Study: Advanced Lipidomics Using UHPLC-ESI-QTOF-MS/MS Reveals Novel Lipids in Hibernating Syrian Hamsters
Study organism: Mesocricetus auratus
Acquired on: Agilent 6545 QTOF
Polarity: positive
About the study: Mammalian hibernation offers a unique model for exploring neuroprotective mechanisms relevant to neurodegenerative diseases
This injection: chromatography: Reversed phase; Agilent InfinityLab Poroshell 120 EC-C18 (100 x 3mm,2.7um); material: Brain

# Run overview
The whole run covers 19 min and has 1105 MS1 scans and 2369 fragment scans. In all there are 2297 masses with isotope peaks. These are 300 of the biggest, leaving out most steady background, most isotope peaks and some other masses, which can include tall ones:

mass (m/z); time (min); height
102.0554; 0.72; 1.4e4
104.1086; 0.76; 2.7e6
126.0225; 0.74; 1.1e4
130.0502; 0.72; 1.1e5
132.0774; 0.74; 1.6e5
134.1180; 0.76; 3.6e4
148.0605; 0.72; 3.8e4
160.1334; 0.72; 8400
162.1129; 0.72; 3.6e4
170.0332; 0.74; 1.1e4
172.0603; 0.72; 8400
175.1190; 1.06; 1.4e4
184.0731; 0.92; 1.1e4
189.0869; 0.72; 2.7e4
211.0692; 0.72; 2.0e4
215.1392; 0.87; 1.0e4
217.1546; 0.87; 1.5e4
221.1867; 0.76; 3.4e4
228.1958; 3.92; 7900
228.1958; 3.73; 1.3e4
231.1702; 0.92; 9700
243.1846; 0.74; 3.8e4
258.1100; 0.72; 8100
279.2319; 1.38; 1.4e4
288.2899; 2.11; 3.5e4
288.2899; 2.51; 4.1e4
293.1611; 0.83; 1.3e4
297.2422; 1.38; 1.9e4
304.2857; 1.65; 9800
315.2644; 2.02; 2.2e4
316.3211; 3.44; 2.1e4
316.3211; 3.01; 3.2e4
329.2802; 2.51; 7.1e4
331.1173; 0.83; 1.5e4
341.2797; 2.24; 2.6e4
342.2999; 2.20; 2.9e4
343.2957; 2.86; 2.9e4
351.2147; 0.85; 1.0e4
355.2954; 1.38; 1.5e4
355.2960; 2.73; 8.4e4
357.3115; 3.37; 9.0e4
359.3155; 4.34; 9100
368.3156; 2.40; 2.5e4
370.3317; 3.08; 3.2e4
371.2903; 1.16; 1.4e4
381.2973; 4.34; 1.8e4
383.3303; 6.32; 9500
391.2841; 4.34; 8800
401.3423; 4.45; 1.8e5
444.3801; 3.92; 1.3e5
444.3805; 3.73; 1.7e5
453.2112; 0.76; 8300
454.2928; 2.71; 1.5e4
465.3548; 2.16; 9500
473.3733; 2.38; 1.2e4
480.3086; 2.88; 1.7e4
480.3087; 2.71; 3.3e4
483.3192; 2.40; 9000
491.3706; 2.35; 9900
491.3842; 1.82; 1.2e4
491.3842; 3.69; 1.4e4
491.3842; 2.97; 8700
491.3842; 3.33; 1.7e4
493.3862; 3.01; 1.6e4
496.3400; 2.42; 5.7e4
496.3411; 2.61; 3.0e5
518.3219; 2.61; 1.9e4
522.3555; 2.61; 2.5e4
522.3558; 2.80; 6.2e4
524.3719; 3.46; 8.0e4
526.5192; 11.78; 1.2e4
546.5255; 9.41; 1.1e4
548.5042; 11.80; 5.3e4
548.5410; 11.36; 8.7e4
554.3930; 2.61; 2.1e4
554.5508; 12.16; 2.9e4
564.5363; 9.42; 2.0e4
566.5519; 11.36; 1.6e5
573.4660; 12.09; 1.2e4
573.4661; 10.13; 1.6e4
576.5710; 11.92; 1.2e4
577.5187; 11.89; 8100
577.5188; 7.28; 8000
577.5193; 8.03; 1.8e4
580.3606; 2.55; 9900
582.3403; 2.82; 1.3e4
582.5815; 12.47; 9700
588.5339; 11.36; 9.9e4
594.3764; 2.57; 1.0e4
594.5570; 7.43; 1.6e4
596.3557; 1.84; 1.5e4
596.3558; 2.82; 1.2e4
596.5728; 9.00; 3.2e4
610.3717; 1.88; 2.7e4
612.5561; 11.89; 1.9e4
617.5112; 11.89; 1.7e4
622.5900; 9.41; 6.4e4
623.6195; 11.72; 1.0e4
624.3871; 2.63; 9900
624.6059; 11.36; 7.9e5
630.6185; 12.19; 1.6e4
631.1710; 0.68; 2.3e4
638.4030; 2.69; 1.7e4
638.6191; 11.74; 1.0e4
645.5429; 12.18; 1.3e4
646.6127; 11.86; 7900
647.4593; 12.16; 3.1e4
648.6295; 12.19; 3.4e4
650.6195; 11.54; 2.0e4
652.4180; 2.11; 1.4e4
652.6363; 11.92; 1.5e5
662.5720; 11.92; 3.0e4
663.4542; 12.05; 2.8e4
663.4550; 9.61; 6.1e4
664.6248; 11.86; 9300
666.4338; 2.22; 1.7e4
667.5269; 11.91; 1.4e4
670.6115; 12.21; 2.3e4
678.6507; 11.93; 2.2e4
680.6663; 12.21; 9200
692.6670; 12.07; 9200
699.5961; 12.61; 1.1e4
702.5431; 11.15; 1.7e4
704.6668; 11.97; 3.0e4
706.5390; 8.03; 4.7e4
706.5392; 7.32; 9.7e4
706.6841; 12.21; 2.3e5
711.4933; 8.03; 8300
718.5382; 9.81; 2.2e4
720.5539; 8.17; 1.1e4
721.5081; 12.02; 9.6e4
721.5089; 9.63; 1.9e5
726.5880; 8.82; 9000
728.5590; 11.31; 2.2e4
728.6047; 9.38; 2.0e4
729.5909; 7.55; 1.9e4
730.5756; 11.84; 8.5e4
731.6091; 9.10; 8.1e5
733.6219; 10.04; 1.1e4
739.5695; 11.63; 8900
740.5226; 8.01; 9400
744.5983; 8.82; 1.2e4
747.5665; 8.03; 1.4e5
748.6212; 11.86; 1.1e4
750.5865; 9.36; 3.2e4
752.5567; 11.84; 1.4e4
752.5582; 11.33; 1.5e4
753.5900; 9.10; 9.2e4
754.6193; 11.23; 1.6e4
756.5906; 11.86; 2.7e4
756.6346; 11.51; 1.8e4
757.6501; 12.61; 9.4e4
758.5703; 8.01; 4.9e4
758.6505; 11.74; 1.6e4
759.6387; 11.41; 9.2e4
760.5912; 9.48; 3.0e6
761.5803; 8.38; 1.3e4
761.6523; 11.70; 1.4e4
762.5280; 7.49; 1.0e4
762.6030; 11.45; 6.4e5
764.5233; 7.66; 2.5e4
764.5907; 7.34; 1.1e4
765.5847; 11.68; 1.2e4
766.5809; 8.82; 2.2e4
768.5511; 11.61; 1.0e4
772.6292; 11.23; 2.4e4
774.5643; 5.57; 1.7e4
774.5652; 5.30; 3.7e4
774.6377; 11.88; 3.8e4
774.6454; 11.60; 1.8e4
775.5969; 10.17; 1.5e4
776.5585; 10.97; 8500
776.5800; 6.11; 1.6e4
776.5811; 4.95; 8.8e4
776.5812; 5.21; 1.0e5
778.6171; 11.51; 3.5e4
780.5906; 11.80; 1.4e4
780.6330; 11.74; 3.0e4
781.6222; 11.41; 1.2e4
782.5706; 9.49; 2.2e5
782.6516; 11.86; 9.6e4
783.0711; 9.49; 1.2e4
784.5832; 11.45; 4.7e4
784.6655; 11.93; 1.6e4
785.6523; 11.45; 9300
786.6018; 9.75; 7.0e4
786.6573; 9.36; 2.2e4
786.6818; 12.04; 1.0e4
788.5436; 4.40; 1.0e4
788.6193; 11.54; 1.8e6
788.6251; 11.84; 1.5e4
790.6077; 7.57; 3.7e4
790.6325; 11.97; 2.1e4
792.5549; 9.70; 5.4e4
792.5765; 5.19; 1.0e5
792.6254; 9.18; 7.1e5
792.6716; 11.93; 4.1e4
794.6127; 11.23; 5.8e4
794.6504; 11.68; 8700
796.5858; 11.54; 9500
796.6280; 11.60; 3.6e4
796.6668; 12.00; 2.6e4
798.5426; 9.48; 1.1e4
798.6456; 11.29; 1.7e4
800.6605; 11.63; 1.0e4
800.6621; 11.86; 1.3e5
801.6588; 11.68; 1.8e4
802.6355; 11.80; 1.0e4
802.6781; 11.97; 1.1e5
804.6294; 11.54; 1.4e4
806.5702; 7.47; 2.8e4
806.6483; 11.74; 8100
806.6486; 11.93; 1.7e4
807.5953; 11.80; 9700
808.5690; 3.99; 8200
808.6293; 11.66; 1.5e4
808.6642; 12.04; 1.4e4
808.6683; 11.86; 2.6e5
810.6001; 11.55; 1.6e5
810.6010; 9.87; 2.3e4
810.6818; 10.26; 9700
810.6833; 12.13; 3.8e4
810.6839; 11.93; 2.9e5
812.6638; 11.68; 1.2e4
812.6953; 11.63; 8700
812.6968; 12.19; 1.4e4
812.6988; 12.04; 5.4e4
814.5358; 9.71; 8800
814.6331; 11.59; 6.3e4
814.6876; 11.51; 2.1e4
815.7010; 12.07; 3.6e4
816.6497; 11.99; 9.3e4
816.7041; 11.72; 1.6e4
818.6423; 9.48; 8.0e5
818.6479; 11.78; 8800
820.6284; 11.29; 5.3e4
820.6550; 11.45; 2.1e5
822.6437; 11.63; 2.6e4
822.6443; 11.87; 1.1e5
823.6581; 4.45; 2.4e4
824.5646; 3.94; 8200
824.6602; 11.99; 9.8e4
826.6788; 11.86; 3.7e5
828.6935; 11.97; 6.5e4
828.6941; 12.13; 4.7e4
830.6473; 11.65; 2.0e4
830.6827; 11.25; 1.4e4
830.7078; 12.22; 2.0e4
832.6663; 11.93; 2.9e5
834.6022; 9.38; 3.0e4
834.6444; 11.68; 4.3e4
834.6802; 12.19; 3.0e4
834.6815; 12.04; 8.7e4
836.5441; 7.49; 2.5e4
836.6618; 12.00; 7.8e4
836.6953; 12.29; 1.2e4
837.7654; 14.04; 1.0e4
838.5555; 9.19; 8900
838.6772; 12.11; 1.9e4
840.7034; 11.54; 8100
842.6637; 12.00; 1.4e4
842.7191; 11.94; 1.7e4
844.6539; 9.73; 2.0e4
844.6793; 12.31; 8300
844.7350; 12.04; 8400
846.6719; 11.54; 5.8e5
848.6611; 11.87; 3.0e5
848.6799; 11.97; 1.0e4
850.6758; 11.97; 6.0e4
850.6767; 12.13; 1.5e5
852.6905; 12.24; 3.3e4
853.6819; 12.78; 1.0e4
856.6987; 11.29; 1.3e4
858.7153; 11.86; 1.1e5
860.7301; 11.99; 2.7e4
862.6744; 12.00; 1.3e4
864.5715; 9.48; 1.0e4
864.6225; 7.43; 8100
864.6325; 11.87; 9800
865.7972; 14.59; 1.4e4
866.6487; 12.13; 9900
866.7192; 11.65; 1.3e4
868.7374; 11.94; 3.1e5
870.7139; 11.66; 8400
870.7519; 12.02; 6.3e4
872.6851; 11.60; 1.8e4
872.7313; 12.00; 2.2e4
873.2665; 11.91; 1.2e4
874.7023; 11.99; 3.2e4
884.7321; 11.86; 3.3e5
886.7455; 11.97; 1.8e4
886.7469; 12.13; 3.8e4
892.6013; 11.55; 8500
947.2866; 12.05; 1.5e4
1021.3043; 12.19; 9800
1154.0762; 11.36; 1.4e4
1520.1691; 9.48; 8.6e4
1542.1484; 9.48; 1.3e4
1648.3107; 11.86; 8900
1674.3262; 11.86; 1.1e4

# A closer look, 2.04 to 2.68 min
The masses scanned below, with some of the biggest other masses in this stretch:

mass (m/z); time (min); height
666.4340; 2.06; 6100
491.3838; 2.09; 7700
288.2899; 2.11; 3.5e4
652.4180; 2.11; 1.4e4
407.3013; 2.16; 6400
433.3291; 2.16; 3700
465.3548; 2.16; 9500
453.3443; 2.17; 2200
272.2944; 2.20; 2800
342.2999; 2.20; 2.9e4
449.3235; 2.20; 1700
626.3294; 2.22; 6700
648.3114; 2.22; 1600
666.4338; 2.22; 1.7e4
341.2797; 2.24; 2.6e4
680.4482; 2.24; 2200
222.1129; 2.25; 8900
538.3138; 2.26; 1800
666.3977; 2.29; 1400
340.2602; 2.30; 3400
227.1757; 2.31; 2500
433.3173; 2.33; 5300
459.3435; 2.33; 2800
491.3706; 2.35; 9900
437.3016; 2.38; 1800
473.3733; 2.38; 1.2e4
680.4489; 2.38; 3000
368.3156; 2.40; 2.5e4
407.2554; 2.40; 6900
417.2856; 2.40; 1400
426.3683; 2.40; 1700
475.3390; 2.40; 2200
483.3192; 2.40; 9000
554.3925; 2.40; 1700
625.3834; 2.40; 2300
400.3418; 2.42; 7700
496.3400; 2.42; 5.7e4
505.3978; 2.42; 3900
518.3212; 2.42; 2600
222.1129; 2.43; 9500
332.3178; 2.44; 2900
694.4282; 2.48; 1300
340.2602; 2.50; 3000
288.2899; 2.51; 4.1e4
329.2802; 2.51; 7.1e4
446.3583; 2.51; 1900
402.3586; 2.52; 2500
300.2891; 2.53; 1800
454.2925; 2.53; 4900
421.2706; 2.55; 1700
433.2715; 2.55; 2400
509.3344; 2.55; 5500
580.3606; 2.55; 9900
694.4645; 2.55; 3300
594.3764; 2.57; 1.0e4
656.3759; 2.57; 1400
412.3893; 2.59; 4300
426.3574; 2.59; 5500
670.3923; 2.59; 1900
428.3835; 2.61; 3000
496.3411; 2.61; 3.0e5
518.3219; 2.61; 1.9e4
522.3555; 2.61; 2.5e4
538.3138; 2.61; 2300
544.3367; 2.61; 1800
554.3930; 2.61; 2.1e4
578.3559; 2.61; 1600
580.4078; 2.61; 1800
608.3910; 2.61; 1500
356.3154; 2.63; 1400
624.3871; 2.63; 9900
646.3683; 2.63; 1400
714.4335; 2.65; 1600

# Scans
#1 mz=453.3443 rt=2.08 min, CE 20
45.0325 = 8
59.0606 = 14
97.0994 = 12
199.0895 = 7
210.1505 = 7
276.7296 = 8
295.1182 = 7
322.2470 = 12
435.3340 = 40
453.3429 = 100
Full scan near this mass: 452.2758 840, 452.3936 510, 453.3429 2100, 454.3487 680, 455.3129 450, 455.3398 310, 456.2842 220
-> Tentative formulas, best first: C24H45N4O4+ 0.93. If right, neutral C24H44N4O4, [M+H]+. Assuming C24H45N4O4+: fragment formulas: 435.3340 C24H43N4O3+, 59.0606 C2H7N2+.

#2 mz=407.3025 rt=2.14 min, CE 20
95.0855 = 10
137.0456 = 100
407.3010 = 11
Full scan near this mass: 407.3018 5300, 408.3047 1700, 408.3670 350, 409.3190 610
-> By mass alone: 137.0456 C5H5N4O+, 95.0855 C7H11+.

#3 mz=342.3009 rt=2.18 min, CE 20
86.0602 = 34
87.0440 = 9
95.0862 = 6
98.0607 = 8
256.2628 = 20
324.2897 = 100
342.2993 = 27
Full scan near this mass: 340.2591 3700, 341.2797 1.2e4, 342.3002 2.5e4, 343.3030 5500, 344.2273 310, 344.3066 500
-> Assigned product ions: 324.2897 C20H38NO2+, 86.0602 C4H8NO+. Ion formula C20H40NO3+; adduct and structure open.

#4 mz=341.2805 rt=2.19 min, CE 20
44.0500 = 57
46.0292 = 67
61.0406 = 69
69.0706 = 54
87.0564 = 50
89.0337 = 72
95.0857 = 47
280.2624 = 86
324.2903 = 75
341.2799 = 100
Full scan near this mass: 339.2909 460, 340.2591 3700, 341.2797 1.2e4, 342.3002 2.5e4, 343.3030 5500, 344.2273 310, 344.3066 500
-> Best ion formula, uncertain: C19H37N2O3+. A better scan would help confirm this.

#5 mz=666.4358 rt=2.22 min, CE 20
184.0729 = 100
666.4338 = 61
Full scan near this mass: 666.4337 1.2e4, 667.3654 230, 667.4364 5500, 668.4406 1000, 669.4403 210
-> A weak lead: PC 25:1;O2, C33H64NO10P, [M+H]+.

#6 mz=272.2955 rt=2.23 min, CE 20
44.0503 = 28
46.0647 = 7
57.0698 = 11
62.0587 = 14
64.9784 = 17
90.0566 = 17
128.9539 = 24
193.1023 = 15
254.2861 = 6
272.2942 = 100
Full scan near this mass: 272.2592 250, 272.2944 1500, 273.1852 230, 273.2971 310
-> Best ion formula, uncertain: C17H38NO+. This spectrum alone may not be enough to confirm it.

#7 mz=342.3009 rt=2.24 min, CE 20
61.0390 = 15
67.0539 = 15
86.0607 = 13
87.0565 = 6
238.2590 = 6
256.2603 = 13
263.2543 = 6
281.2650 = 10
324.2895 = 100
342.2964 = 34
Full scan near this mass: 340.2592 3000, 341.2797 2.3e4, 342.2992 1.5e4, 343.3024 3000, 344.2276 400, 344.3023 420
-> Assigned ions: 324.2895 C20H38NO2+, 67.0539 C5H7+. Ion formula C20H40NO3+; adduct and structure open.

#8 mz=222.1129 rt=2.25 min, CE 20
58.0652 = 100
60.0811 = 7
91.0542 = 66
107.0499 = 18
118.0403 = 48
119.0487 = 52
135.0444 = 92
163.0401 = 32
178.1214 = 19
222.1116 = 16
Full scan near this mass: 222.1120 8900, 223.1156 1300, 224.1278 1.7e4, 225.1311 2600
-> Fragments: 135.0444 C8H7O2+, 91.0542 C7H7+, 58.0652 C3H8N+. Ion formula C12H16NO3+; adduct and structure open.

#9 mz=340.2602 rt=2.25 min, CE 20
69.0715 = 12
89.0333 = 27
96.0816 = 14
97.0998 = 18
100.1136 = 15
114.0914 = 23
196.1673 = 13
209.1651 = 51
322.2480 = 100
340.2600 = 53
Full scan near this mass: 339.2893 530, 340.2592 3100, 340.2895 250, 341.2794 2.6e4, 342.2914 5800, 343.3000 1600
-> Losses from the precursor: H2O to 322.2480. Best ion formula, uncertain: C18H34N3O3+. This spectrum alone may not be enough to confirm it.
Chance of each structure for C18H33N3O3 [M+H]+:
O=C1CCCCCNC(=O)CCCCCNC(=O)CCCCCN1: 38%
other: 62%

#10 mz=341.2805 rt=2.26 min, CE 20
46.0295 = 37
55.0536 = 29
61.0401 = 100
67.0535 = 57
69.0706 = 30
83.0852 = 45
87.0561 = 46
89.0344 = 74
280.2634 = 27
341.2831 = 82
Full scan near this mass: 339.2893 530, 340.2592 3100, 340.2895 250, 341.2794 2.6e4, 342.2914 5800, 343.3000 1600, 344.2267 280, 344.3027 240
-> By mass alone: 83.0852 C6H11+, 55.0536 C4H7+.

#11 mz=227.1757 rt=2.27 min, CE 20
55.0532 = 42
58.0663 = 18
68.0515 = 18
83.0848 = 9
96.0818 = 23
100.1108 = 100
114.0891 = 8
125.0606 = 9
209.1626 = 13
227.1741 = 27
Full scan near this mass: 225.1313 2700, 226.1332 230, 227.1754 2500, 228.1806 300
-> Ion formula C12H23N2O2+; adduct and structure open. A better scan would help confirm this.

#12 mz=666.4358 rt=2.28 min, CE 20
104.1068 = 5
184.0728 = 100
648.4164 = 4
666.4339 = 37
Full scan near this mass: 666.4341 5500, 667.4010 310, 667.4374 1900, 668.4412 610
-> Peaks explained: 184.0728 C5H15NO4P+, 104.1068 C5H14NO+. Probably PC 25:1;O2, C33H64NO10P, as [M+H]+.

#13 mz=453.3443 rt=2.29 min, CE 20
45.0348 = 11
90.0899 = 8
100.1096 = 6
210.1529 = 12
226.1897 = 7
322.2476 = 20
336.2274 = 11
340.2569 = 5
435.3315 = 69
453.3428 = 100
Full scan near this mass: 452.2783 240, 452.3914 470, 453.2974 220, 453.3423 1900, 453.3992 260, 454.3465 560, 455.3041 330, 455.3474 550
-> Losses from the precursor: H2O to 435.3315. Best ion formula, uncertain: C24H45N4O4+.
Chance of each structure for C24H44N4O4 [M+H]+:
O=C1CCCCCNC(=O)CCCCCNC(=O)CCCCCNC(=O)CCCCCN1: 39%
O=C1CCCCC(=O)NCCCCCCNC(=O)CCCCC(=O)NCCCCCCN1: 5%
other: 56%

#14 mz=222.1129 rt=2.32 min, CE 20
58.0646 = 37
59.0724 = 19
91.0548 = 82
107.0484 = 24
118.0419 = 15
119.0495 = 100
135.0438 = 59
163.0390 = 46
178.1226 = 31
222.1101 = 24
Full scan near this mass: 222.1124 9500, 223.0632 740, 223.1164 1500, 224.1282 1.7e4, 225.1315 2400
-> Fragment formulas: 135.0438 C8H7O2+, 119.0495 C8H7O+, 91.0548 C7H7+. Ion formula C12H16NO3+; adduct and structure open.

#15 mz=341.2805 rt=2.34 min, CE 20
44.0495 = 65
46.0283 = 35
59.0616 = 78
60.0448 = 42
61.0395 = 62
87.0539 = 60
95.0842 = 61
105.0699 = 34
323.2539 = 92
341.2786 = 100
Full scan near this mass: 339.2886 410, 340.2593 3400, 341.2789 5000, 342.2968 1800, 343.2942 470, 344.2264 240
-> Assigned ions: 105.0699 C8H9+, 60.0448 C2H6NO+, 46.0283 CH4NO+, 44.0495 C2H6N+. Best ion formula, uncertain: C19H37N2O3+.

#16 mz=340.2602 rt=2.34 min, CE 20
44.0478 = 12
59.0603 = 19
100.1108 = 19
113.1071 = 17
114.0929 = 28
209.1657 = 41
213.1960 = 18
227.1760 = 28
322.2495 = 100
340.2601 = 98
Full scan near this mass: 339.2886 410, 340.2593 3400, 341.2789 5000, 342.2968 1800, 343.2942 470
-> Losses from the precursor: H2O to 322.2495. Best ion formula, uncertain: C18H34N3O3+. This spectrum alone may not be enough to confirm it.
Chance of each structure for C18H33N3O3 [M+H]+:
O=C1CCCCCNC(=O)CCCCCNC(=O)CCCCCN1: 38%
other: 62%

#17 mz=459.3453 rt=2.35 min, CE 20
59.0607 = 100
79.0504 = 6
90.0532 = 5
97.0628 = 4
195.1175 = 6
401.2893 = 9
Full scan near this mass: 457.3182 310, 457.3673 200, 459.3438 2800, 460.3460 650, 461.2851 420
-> By mass alone: 59.0607 C2H7N2+. Tentative formulas, best first: C24H47N2O6+ 0.16; C25H43N6O2+ 0.11.

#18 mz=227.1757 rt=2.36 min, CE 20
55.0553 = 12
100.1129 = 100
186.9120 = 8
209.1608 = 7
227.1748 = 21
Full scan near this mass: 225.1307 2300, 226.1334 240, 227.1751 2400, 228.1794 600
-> Ion C12H23N2O2+, likely [M+H]+ of C12H22N2O2; structure open. A better scan would help confirm this.
Chance of each structure for C12H22N2O2 [M+H]+:
1,8-diazacyclotetradecane-2,7-dione, O=C1CCCCC(=O)NCCCCCCN1: 30%
other: 70%

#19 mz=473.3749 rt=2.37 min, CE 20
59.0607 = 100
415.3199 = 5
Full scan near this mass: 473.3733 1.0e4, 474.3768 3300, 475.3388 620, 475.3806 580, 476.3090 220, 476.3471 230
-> Assigned ions: 415.3199 C27H43O3+, 59.0607 C2H7N2+. Best ion formula, uncertain: C29H49N2O3+.
Chance of each structure for C29H45NO3 [M+NH4]+:
O-Acetylsolasodine, CC(=O)OC1CCC2(C)C(=CCC3C2CCC2(C)C3CC3OC4(CCC(C)CN4)C(C)C32)C1: 8%
N-Acetylsolasodine, CC(=O)N1CC(C)CCC12OC1CC3C4CC=C5CC(O)CCC5(C)C4CCC3(C)C1C2C: 4%
other: 88%

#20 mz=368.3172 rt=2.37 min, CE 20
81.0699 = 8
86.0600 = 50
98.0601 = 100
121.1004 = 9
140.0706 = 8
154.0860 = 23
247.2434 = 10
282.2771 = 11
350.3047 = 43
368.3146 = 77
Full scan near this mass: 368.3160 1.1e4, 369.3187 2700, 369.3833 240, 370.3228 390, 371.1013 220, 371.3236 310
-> Peaks explained: 350.3047 C22H40NO2+, 154.0860 C8H12NO2+, 121.1004 C9H13+, 98.0601 C5H8NO+, 86.0600 C4H8NO+, 81.0699 C6H9+. Ion formula C22H42NO3+; adduct and structure open.

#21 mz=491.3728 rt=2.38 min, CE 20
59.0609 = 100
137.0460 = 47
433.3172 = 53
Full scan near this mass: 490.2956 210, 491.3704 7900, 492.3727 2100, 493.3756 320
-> By mass alone: 137.0460 C5H5N4O+, 59.0609 C2H7N2+.

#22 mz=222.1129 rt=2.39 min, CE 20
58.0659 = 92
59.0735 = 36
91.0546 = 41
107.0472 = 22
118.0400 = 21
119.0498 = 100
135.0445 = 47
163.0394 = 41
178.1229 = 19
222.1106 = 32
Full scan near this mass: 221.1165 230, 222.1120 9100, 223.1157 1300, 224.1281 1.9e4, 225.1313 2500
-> Assigned product ions: 178.1229 C11H16NO+, 163.0394 C9H7O3+, 135.0445 C8H7O2+, 119.0498 C8H7O+, 91.0546 C7H7+, 58.0659 C3H8N+. Ion formula C12H16NO3+; adduct and structure open.

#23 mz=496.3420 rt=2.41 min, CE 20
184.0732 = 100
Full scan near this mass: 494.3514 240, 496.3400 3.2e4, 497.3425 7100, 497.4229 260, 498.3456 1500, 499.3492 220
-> Ion formula C24H51NO7P+; adduct and structure open.

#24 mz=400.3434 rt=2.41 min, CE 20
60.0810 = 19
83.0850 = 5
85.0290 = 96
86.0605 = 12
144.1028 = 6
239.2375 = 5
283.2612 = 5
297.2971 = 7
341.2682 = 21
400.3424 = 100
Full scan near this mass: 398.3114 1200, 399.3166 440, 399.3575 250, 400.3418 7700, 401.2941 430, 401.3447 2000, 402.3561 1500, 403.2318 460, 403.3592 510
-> Assigned product ions: 341.2682 C20H37O4+, 86.0605 C4H8NO+, 85.0290 C4H5O2+, 60.0810 C3H10N+. acylcarnitine; CAR 16:0; C23H45NO4; [M+H]+.

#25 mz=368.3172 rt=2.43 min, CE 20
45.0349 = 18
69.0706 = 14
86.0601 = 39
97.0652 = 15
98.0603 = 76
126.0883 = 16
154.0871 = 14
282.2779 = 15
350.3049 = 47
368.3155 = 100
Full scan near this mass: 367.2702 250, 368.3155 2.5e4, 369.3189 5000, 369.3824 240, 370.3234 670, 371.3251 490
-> Fragments: 350.3049 C22H40NO2+, 98.0603 C5H8NO+, 86.0601 C4H8NO+. Ion formula C22H42NO3+; adduct and structure open.

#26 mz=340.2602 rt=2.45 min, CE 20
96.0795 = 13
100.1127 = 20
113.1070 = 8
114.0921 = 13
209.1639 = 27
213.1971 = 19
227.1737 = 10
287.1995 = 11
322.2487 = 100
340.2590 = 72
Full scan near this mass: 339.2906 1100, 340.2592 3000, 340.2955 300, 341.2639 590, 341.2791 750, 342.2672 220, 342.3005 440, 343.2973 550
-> Losses from the precursor: H2O to 322.2487. Assigned product ions: 322.2487 C18H32N3O2+, 209.1639 C12H21N2O+, 114.0921 C6H12NO+, 113.1070 C6H13N2+, 100.1127 C6H14N+. Ion C18H34N3O3+, likely [M+H]+ of C18H33N3O3; structure open.
Chance of each structure for C18H33N3O3 [M+H]+:
O=C1CCCCCNC(=O)CCCCCNC(=O)CCCCCN1: 20%
O=C1CCCCCNC(=O)CCCCC(=O)NCCCCCCN1 (in silico): 15%
other: 65%

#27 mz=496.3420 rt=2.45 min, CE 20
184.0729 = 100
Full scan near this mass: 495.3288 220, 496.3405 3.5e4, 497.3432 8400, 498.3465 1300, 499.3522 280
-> lysophosphatidylcholine; LPC 16:0; C24H50NO7P; [M+H]+. Branching and the place of the chain on the backbone are not determined.

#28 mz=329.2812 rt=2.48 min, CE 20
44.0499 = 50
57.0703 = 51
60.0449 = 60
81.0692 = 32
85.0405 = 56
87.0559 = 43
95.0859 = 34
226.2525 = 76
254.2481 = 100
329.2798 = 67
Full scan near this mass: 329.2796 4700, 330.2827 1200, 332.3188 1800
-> Losses from the precursor: C2H5NO2 to 254.2481. Best ion formula, uncertain: C18H37N2O3+. This spectrum alone may not be enough to confirm it.
Chance of each structure for C18H36N2O3 [M+H]+:
Lauroyl Lysine, CCCCCCCCCCCC(=O)NCCCCC(N)C(=O)O: 50%
other: 50%

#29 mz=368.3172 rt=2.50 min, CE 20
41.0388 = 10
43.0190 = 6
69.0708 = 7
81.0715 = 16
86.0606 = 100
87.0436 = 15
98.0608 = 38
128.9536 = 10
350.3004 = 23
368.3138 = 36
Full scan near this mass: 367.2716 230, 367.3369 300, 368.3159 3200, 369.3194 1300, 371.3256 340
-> Fragments: 98.0608 C5H8NO+, 87.0436 C4H7O2+, 86.0606 C4H8NO+. A weak lead: FA 18:1 amide of gamma-aminobutyric acid, C22H41NO3, [M+H]+.

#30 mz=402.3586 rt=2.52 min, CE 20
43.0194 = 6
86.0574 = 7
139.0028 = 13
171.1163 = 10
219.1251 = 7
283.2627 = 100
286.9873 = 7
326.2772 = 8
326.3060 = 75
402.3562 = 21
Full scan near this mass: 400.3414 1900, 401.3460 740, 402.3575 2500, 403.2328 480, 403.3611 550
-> Assigned product ions: 326.3060 C20H40NO2+, 283.2627 C18H35O2+, 171.1163 C13H15+. Best ion formula, uncertain: C23H48NO4+.

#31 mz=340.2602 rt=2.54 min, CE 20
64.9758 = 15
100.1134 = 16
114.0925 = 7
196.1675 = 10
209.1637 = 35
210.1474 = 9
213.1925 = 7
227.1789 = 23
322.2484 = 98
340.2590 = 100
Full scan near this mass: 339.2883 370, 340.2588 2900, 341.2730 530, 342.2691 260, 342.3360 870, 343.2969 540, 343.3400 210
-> Losses from the precursor: H2O to 322.2484. Best ion formula, uncertain: C18H34N3O3+. This spectrum alone may not be enough to confirm it.
Chance of each structure for C18H33N3O3 [M+H]+:
O=C1CCCCCNC(=O)CCCCCNC(=O)CCCCCN1: 38%
other: 62%

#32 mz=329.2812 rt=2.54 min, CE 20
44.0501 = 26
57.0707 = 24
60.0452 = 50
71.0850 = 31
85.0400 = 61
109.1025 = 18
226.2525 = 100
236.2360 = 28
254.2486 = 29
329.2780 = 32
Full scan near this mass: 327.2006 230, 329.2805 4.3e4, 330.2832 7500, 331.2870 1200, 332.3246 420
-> Losses from the precursor: C2H5NO2 to 254.2486. By mass alone: 85.0400 C3H5N2O+, 71.0850 C5H11+, 44.0501 C2H6N+.

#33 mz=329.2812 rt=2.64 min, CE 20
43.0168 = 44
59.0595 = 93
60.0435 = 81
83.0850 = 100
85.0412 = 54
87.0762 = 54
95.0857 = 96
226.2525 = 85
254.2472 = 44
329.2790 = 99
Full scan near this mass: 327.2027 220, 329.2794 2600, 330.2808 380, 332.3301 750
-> Losses from the precursor: C2H5NO2 to 254.2472. By mass alone: 95.0857 C7H11+, 83.0850 C6H11+.

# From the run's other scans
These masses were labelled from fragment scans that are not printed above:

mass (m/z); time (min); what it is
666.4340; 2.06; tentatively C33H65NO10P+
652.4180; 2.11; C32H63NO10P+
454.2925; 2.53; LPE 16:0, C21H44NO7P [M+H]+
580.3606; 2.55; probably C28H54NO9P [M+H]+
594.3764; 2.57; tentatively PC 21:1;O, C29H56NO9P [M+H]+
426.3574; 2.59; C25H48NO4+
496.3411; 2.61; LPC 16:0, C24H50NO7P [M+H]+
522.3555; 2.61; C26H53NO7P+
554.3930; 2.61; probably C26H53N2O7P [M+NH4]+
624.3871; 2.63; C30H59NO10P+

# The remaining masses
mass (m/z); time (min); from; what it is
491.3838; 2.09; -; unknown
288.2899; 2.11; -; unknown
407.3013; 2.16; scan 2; unknown
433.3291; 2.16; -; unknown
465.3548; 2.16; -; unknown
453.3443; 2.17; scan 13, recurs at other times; tentatively C24H45N4O4+ (perhaps background, or a peak's tail)
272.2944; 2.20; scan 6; tentatively C17H38NO+
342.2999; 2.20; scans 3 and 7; C20H40NO3+
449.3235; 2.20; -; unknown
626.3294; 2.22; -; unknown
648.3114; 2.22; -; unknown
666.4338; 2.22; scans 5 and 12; likely PC 25:1;O2, C33H64NO10P [M+H]+
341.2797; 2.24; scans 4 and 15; tentatively C19H37N2O3+
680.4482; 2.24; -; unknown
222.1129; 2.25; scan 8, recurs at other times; C12H16NO3+ (perhaps background, or a peak's tail)
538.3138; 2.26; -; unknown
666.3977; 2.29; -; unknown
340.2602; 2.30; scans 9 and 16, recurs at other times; tentatively C18H34N3O3+ (perhaps background, or a peak's tail)
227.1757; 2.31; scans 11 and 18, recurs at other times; probably C12H22N2O2 [M+H]+ (perhaps background, or a peak's tail)
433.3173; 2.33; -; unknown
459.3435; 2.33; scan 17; unknown
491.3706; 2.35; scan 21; unknown
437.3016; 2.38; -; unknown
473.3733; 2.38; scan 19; tentatively C29H49N2O3+
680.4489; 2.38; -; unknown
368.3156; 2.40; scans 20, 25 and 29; tentatively FA 18:1 amide of gamma-aminobutyric acid, C22H41NO3 [M+H]+
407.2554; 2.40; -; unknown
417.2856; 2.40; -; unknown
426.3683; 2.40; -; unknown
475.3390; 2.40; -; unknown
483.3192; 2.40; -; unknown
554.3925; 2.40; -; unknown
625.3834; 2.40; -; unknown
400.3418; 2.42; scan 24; CAR 16:0, C23H45NO4 [M+H]+
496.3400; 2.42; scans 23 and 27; LPC 16:0, C24H50NO7P [M+H]+
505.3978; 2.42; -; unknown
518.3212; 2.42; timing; probably [M+Na]+ of the molecule that gives 496.3400 (LPC 16:0)
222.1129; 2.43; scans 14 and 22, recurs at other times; C12H16NO3+ (perhaps background, or a peak's tail)
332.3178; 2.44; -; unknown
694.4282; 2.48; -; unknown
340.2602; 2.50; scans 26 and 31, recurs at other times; probably C18H33N3O3 [M+H]+ (perhaps background, or a peak's tail)
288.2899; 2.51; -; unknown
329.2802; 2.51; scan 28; tentatively C18H37N2O3+
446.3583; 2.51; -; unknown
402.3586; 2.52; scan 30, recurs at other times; tentatively C23H48NO4+ (perhaps background, or a peak's tail)
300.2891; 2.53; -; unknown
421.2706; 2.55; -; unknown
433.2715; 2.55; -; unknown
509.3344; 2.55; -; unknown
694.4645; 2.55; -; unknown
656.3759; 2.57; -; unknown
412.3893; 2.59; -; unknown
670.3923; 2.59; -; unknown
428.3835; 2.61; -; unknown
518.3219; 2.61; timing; probably [M+Na]+ of the molecule that gives 496.3411 (LPC 16:0)
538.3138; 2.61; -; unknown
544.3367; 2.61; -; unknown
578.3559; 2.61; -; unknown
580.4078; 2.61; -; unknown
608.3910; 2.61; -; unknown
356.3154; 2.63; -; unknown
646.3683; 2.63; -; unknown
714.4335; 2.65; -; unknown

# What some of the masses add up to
- At 2.42 min, 2 masses probably come from one molecule, LPC 16:0 (C24H50NO7P): 496.3400 [M+H]+ and 518.3212 [M+Na]+.
- At 2.61 min, 2 masses probably come from one molecule, LPC 16:0 (C24H50NO7P): 496.3411 [M+H]+ and 518.3219 [M+Na]+.